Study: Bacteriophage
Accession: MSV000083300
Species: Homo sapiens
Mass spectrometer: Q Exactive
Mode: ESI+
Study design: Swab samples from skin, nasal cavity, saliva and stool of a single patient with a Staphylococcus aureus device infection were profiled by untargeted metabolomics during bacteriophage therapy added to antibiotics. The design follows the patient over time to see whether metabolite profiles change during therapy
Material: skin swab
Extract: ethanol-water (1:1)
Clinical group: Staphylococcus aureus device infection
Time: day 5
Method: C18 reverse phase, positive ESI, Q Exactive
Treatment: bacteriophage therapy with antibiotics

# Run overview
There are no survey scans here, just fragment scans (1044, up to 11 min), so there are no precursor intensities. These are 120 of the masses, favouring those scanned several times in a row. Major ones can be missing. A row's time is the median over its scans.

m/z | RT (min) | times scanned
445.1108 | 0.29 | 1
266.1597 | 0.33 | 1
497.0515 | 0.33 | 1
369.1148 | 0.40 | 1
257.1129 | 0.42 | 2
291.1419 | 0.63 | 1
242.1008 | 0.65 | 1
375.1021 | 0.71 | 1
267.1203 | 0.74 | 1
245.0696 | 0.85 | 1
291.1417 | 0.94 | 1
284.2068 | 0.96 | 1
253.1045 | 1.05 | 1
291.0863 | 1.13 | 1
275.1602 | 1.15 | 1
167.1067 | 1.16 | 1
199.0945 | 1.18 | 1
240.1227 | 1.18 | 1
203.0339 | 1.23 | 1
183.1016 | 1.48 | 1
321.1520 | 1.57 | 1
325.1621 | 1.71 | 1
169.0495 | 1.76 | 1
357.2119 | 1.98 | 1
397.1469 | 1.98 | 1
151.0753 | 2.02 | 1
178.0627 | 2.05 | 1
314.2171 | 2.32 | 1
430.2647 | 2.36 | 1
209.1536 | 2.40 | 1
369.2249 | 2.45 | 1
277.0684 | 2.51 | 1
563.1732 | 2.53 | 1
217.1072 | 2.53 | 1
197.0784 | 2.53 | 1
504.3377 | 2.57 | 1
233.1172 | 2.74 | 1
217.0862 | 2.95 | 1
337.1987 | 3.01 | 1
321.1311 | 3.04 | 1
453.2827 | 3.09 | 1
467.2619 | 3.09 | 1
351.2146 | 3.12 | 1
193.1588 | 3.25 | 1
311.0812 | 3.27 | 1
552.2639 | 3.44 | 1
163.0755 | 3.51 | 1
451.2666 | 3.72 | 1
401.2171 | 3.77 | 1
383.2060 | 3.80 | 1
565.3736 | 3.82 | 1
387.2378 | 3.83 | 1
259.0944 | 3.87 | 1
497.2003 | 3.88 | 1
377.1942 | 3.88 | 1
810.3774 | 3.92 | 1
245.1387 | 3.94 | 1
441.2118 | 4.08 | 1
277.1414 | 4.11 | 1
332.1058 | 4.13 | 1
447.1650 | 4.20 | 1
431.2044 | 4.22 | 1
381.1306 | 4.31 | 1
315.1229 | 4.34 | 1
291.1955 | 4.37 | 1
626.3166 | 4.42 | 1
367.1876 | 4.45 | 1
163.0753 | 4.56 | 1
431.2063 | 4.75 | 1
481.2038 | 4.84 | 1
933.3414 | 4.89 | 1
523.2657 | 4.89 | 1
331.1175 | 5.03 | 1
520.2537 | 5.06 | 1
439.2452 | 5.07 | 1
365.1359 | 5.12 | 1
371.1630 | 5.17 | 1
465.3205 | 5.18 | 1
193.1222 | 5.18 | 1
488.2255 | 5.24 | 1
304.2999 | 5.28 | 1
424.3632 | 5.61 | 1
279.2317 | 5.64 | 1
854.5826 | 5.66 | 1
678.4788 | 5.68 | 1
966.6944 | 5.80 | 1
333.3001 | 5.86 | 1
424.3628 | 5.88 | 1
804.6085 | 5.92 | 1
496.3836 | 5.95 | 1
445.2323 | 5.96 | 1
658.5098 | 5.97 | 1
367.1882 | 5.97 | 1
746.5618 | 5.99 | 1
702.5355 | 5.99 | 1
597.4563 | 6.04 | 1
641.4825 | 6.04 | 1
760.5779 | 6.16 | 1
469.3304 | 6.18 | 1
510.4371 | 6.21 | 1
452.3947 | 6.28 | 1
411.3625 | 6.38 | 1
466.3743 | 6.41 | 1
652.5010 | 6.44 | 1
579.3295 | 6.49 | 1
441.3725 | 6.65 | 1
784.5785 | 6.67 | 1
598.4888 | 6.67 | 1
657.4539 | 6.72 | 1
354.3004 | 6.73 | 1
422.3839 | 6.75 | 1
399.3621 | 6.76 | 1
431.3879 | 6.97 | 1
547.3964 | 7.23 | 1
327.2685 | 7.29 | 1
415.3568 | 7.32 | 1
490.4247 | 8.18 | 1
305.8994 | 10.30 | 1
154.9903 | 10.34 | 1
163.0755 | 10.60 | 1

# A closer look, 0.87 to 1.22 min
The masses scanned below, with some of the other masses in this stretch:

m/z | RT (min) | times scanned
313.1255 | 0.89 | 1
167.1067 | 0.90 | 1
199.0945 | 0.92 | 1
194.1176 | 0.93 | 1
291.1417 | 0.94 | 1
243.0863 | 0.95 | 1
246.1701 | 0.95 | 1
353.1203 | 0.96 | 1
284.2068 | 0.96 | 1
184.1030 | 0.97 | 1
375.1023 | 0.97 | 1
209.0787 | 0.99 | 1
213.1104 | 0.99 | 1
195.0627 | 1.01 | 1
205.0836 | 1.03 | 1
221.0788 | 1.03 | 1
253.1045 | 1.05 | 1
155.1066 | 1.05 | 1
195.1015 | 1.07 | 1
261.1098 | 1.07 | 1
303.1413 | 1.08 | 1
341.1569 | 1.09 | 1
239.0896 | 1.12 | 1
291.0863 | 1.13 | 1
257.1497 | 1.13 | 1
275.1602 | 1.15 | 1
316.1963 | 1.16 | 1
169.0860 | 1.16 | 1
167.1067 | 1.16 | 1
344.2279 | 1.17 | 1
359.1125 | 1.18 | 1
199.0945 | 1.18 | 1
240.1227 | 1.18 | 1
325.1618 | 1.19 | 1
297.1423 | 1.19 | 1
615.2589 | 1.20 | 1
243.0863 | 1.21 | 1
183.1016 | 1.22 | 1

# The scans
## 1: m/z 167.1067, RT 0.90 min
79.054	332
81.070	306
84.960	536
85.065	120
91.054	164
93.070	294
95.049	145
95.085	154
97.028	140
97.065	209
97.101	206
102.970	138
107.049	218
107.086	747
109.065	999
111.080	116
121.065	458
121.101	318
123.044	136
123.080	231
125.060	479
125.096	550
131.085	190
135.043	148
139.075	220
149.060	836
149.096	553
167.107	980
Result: Ion C10H15O2+, likely [M+H]+ of C10H14O2; structure open.
Peaks:
- m/z 167.107 C10H15O2+ precursor
- m/z 149.096 C10H13O+ (H2O lost)
- m/z 139.075 C8H11O2+ (C2H4 lost)
- m/z 131.085 C10H11+ (2 H2O lost)
- m/z 125.096 C8H13O+ (C2H2O lost)
- m/z 125.060 C7H9O2+ (C3H6 lost)
- m/z 123.080 C8H11O+ (C2H4O lost)
- m/z 123.044 C7H7O2+ (C3H8 lost)
- m/z 121.101 C9H13+ (CH2O2 lost)
- m/z 121.065 C8H9O+ (C2H6O lost)
- m/z 111.080 C7H11O+ (C3H4O lost)
- m/z 109.065 C7H9O+ (C3H6O lost)
- m/z 107.086 C8H11+ (C2H4O2 lost)
- m/z 107.049 C7H7O+ (C3H8O lost)
- m/z 97.101 C7H13+ (C3H2O2 lost)
- m/z 97.065 C6H9O+ (C4H6O lost)
- m/z 97.028 C5H5O2+ (C5H10 lost)
- m/z 95.085 C7H11+ (C3H4O2 lost)
- m/z 95.049 C6H7O+ (C4H8O lost)
- m/z 93.070 C7H9+ (C3H6O2 lost)
- m/z 91.054 C7H7+ (C3H8O2 lost)
- m/z 85.065 C5H9O+ (C5H6O lost)
- m/z 81.070 C6H9+ (C4H6O2 lost)
- m/z 79.054 C6H7+ (C4H8O2 lost)

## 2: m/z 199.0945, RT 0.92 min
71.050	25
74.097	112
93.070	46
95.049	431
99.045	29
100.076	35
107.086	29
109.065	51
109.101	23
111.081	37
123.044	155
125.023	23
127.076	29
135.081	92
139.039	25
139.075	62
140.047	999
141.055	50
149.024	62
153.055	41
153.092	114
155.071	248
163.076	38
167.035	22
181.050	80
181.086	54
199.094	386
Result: Low-mass fragments fit 155.071 C8H11O3+, 123.044 C7H7O2+, 109.065 C7H9O+. No confident formula. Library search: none.

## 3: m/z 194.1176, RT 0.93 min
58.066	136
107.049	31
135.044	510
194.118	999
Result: Ion C11H16NO2+, likely [M]+ of C11H16NO2; structure open.
Peaks:
- m/z 194.118 C11H16NO2+ precursor
- m/z 135.044 C8H7O2+ (C3H9N lost)
- m/z 107.049 C7H7O+ (C4H9NO lost)
- m/z 58.066 C3H8N+
Possible structures for C11H16NO2 [M]+ (probability):
- (4-carboxyphenyl)methyl-trimethylazanium, C[N+](C)(C)Cc1ccc(C(=O)O)cc1 0.52
- (3-carboxyphenyl)methyl-trimethylazanium, C[N+](C)(C)Cc1cccc(C(=O)O)c1 0.06
- other 0.42

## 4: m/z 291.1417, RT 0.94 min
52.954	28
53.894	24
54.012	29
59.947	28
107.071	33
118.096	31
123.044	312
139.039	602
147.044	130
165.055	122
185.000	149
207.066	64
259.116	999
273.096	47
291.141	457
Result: Neutral losses: CH4O to 259.116. Low-mass fragments fit 123.044 C7H7O2+. Candidate ion formulas, none certain: C11H24NaO7+, score 0.48. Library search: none.

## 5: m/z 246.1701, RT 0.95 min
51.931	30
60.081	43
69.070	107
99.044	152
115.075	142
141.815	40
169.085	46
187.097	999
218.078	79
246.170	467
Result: Ion C12H24NO4+, likely [M]+ of C12H24NO4; structure open. Likely class: Organonitrogen compounds.
Peaks:
- m/z 246.170 C12H24NO4+ precursor
- m/z 187.097 C9H15O4+ (C3H9N lost)
- m/z 115.075 C6H11O2+
- m/z 99.044 C5H7O2+
- m/z 69.070 C5H9+
- m/z 60.081 C3H10N+

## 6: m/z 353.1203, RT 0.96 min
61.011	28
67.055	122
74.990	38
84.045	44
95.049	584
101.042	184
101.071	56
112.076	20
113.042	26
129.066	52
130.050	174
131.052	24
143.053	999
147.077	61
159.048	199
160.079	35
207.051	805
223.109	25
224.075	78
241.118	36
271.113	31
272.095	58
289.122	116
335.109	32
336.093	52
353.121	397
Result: Ion C13H25N2O5S2+, likely [M+H]+ of C13H24N2O5S2; structure open. Likely class: Carboxylic acids and derivatives.
Peaks:
- m/z 353.121 C13H25N2O5S2+ precursor
- m/z 336.093 C13H22NO5S2+ (NH3 lost)
- m/z 289.122 C12H21N2O4S+ (CH4OS lost)
- m/z 272.095 C12H18NO4S+
- m/z 207.051 C8H15O2S2+
- m/z 159.048 C7H11O2S+
- m/z 147.077 C5H11N2O3+
- m/z 143.053 C7H11OS+
- m/z 130.050 C5H8NO3+
- m/z 129.066 C5H9N2O2+
- m/z 101.071 C4H9N2O+
- m/z 101.042 C5H9S+
- m/z 95.049 C6H7O+
- m/z 84.045 C4H6NO+
- m/z 67.055 C5H7+

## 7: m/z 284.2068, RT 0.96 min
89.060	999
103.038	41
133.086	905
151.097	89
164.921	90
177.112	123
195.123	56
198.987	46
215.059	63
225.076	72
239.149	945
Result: Tentatively 3,6,9,12,15-Pentaoxaheptadecan-1-ol, CCOCCOCCOCCOCCOCCO (C12H26O6, [M+NH4]+). Likely class: Organooxygen compounds.
Peaks:
- m/z 239.149 C10H23O6+ (C2H7N lost)
- m/z 195.123 C8H19O5+ (C4H11NO lost)
- m/z 151.097 C6H15O4+
- m/z 133.086 C6H13O3+
- m/z 103.038 C4H7O3+
- m/z 89.060 C4H9O2+
Possible structures for C12H26O6 [M+NH4]+ (probability):
- 3,6,9,12,15-Pentaoxaheptadecan-1-ol, CCOCCOCCOCCOCCOCCO 0.54
- other 0.46

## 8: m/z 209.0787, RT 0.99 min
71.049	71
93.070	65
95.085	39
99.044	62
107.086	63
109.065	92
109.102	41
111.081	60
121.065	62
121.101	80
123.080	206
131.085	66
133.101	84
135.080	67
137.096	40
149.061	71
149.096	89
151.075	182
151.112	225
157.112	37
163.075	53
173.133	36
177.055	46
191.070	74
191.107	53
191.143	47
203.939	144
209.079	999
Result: Low-mass fragments fit 137.096 C9H13O+, 133.101 C10H13+, 123.080 C8H11O+, 111.081 C7H11O+, 109.065 C7H9O+, 107.086 C8H11+, 99.044 C5H7O2+, 95.085 C7H11+, 93.070 C7H9+, 71.049 C4H7O+. No confident formula. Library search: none.

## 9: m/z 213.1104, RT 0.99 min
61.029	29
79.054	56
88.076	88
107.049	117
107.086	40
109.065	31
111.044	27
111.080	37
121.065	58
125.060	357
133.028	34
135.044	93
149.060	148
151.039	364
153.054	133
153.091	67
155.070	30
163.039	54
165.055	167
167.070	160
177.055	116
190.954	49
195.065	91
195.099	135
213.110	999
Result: Neutral losses: H2O to 195.099. Low-mass fragments fit 155.070 C8H11O3+, 153.091 C9H13O2+, 153.054 C8H9O3+, 125.060 C7H9O2+, 121.065 C8H9O+, 111.080 C7H11O+, 109.065 C7H9O+, 107.086 C8H11+, 107.049 C7H7O+, 88.076 C4H10NO+, 79.054 C6H7+, 61.029 C2H5O2+. No confident formula. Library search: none.

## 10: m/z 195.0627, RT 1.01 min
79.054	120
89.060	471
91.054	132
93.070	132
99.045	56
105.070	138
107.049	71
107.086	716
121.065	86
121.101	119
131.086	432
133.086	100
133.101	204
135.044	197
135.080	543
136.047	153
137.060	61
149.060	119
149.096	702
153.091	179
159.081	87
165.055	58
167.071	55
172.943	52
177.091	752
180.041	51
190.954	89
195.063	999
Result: Best ion formula, uncertain: C8H12NaO4+.

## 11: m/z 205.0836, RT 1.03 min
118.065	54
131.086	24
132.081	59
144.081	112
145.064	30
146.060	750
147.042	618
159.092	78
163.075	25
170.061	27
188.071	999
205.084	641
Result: Best ion formula, uncertain: C10H14NaO3+. This scan alone may not settle the call. Some main peaks are unassigned, so the spectrum may be mixed.

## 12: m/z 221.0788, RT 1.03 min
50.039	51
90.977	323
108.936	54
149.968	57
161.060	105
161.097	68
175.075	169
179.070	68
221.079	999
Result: Best ion formula, uncertain: C10H14NaO4+. This scan alone may not settle the call.

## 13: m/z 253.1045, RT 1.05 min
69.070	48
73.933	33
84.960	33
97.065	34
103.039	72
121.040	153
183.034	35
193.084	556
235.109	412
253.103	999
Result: Neutral losses: C2H4O2 to 193.084. Low-mass fragments fit 103.039 C4H7O3+, 97.065 C6H9O+, 69.070 C5H9+. No confident formula. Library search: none.

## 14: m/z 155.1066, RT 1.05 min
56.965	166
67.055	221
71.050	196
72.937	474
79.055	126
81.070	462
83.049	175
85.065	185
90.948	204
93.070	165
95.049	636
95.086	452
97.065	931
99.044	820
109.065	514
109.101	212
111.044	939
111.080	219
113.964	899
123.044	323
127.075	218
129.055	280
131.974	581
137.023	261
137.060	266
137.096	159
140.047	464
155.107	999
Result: Ion C9H15O2+, likely [M+H]+ of C9H14O2; structure open.
Peaks:
- m/z 155.107 C9H15O2+ precursor
- m/z 137.096 C9H13O+ (H2O lost)
- m/z 127.075 C7H11O2+ (C2H4 lost)
- m/z 111.080 C7H11O+ (C2H4O lost)
- m/z 111.044 C6H7O2+ (C3H8 lost)
- m/z 109.101 C8H13+ (CH2O2 lost)
- m/z 109.065 C7H9O+ (C2H6O lost)
- m/z 99.044 C5H7O2+ (C4H8 lost)
- m/z 97.065 C6H9O+ (C3H6O lost)
- m/z 95.086 C7H11+ (C2H4O2 lost)
- m/z 95.049 C6H7O+ (C3H8O lost)
- m/z 93.070 C7H9+ (C2H6O2 lost)
- m/z 85.065 C5H9O+ (C4H6O lost)
- m/z 83.049 C5H7O+ (C4H8O lost)
- m/z 81.070 C6H9+ (C3H6O2 lost)
- m/z 79.055 C6H7+ (C3H8O2 lost)
- m/z 71.050 C4H7O+ (C5H8O lost)
- m/z 67.055 C5H7+ (C4H8O2 lost)

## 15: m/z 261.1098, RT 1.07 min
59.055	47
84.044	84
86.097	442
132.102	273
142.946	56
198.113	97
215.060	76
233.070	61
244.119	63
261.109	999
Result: Low-mass fragments fit 132.102 C6H14NO2+, 86.097 C5H12N+, 84.044 C4H6NO+. Often a marker: 86.097 (leucine or isoleucine immonium), 84.044 (glutamate or glutamine fragment); isomers are possible. No confident formula. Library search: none.

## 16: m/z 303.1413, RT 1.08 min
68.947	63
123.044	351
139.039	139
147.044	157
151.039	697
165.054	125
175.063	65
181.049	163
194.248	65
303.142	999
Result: Best ion formula, uncertain: C12H24NaO7+. Another ion of the same compound would help confirm this.
Peaks:
- m/z 303.142 C12H24NaO7+ precursor
- m/z 165.054 C9H9O3+
- m/z 151.039 C8H7O3+
- m/z 147.044 C9H7O2+
- m/z 139.039 C7H7O3+
- m/z 123.044 C7H7O2+

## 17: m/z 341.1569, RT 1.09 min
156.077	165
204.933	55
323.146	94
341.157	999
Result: Best ion formula, uncertain: C15H26NaO7+. This scan alone may not settle the call.

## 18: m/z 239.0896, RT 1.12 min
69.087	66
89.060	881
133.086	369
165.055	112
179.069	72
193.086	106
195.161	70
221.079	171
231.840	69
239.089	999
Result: Ion C10H16NaO5+, likely [M+Na]+ of C10H16O5; structure open. This scan alone may not settle the call.
Peaks:
- m/z 239.089 C10H16NaO5+ precursor
- m/z 221.079 C10H14NaO4+ (H2O lost)
- m/z 179.069 C10H11O3+
- m/z 165.055 C9H9O3+
- m/z 133.086 C6H13O3+
- m/z 89.060 C4H9O2+

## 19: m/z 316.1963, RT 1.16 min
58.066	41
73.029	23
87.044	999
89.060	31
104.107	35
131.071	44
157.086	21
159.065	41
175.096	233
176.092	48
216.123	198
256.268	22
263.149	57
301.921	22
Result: Best ion formula, uncertain: C12H30NO8+. Another ion of the same compound would help confirm this.
Peaks:
- m/z 263.149 C12H23O6+ (2 H2O + NH3 lost)
- m/z 216.123 C10H18NO4+
- m/z 159.065 C7H11O4+
- m/z 131.071 C6H11O3+
- m/z 87.044 C4H7O2+
- m/z 58.066 C3H8N+

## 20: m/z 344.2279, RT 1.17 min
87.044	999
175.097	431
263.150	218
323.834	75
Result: Best ion formula, uncertain: C14H34NO8+.
Peaks:
- m/z 263.150 C12H23O6+
- m/z 175.097 C8H15O4+
- m/z 87.044 C4H7O2+
Possible structures for C14H30O8 [M+NH4]+ (probability):
- heptaethylene glycol, OCCOCCOCCOCCOCCOCCOCCO 0.34
- other 0.66

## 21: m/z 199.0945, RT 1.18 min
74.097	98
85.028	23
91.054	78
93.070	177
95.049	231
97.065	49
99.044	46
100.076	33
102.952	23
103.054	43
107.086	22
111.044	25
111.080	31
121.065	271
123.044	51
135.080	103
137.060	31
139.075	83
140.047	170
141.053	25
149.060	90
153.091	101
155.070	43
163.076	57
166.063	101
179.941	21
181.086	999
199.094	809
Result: Low-mass fragments fit 135.080 C9H11O+, 123.044 C7H7O2+, 121.065 C8H9O+, 95.049 C6H7O+. No confident formula. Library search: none.

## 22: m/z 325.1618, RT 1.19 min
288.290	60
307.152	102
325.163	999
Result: Composition C15H26NaO6+; not identified further. This scan alone may not settle the call.
Peaks:
- m/z 325.163 C15H26NaO6+ precursor
- m/z 307.152 C15H24NaO5+ (H2O lost)
Possible structures for C15H26O6 [M+Na]+ (probability):
- CC(=O)CC1OCC(O)C(O)C1CC1OC1C(C)C(C)O 0.11
- CC(=O)CC1OCC(CC2OC2C(C)C(C)O)C(O)C1O 0.05
- other 0.84

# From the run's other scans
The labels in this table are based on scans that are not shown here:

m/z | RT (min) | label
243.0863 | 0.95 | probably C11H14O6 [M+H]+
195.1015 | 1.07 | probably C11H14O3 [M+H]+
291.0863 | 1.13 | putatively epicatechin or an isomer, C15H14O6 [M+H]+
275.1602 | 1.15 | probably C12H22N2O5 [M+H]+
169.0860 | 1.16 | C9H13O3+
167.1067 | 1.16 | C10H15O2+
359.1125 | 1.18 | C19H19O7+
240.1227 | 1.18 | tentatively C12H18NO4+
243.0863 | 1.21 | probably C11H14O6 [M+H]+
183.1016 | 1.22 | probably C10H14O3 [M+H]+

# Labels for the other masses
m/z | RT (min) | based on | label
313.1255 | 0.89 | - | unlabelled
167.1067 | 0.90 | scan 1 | probably C10H14O2 [M+H]+
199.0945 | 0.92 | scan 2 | unlabelled
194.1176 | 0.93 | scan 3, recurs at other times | probably C11H16NO2 [M]+ (perhaps background, or a peak's tail)
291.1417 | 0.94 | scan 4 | unlabelled
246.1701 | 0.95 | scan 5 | probably C12H24NO4 [M]+
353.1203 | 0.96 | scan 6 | probably C13H24N2O5S2 [M+H]+
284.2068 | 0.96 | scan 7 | tentatively 3,6,9,12,15-Pentaoxaheptadecan-1-ol, C12H26O6 [M+NH4]+, usually a lab contaminant
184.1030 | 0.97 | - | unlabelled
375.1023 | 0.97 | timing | probably [M+Na]+ of the molecule that gives 353.1203 (C13H24N2O5S2)
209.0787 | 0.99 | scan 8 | unlabelled
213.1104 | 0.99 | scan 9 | unlabelled
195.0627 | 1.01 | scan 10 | tentatively C8H12NaO4+
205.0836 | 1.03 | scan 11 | tentatively C10H14NaO3+ (the spectrum may be mixed)
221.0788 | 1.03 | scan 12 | tentatively C10H14NaO4+
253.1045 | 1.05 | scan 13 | unlabelled
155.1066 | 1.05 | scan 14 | probably C9H14O2 [M+H]+
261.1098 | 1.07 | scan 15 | unlabelled
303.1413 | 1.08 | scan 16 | tentatively C12H24NaO7+
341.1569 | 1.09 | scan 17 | tentatively C15H26NaO7+
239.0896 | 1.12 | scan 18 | probably C10H16O5 [M+Na]+
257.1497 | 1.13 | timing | probably [M+H-H2O]+ of the molecule that gives 275.1602 (C12H22N2O5)
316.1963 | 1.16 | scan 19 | tentatively C12H30NO8+
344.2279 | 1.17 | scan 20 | tentatively C14H34NO8+
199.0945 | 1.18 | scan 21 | unlabelled
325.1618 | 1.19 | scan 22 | probably C15H26NaO6+
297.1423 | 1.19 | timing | probably [M+Na]+ of the molecule that gives 275.1602 (C12H22N2O5)
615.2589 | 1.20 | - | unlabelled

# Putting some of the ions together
- At 0.96 min, 2 masses probably come from one molecule, C13H24N2O5S2: 353.1203 [M+H]+ and 375.1023 [M+Na]+.
- At 1.15 min, 3 masses probably come from one molecule, C12H22N2O5: 275.1602 [M+H]+, 297.1423 [M+Na]+ and 257.1497 [M+H-H2O]+.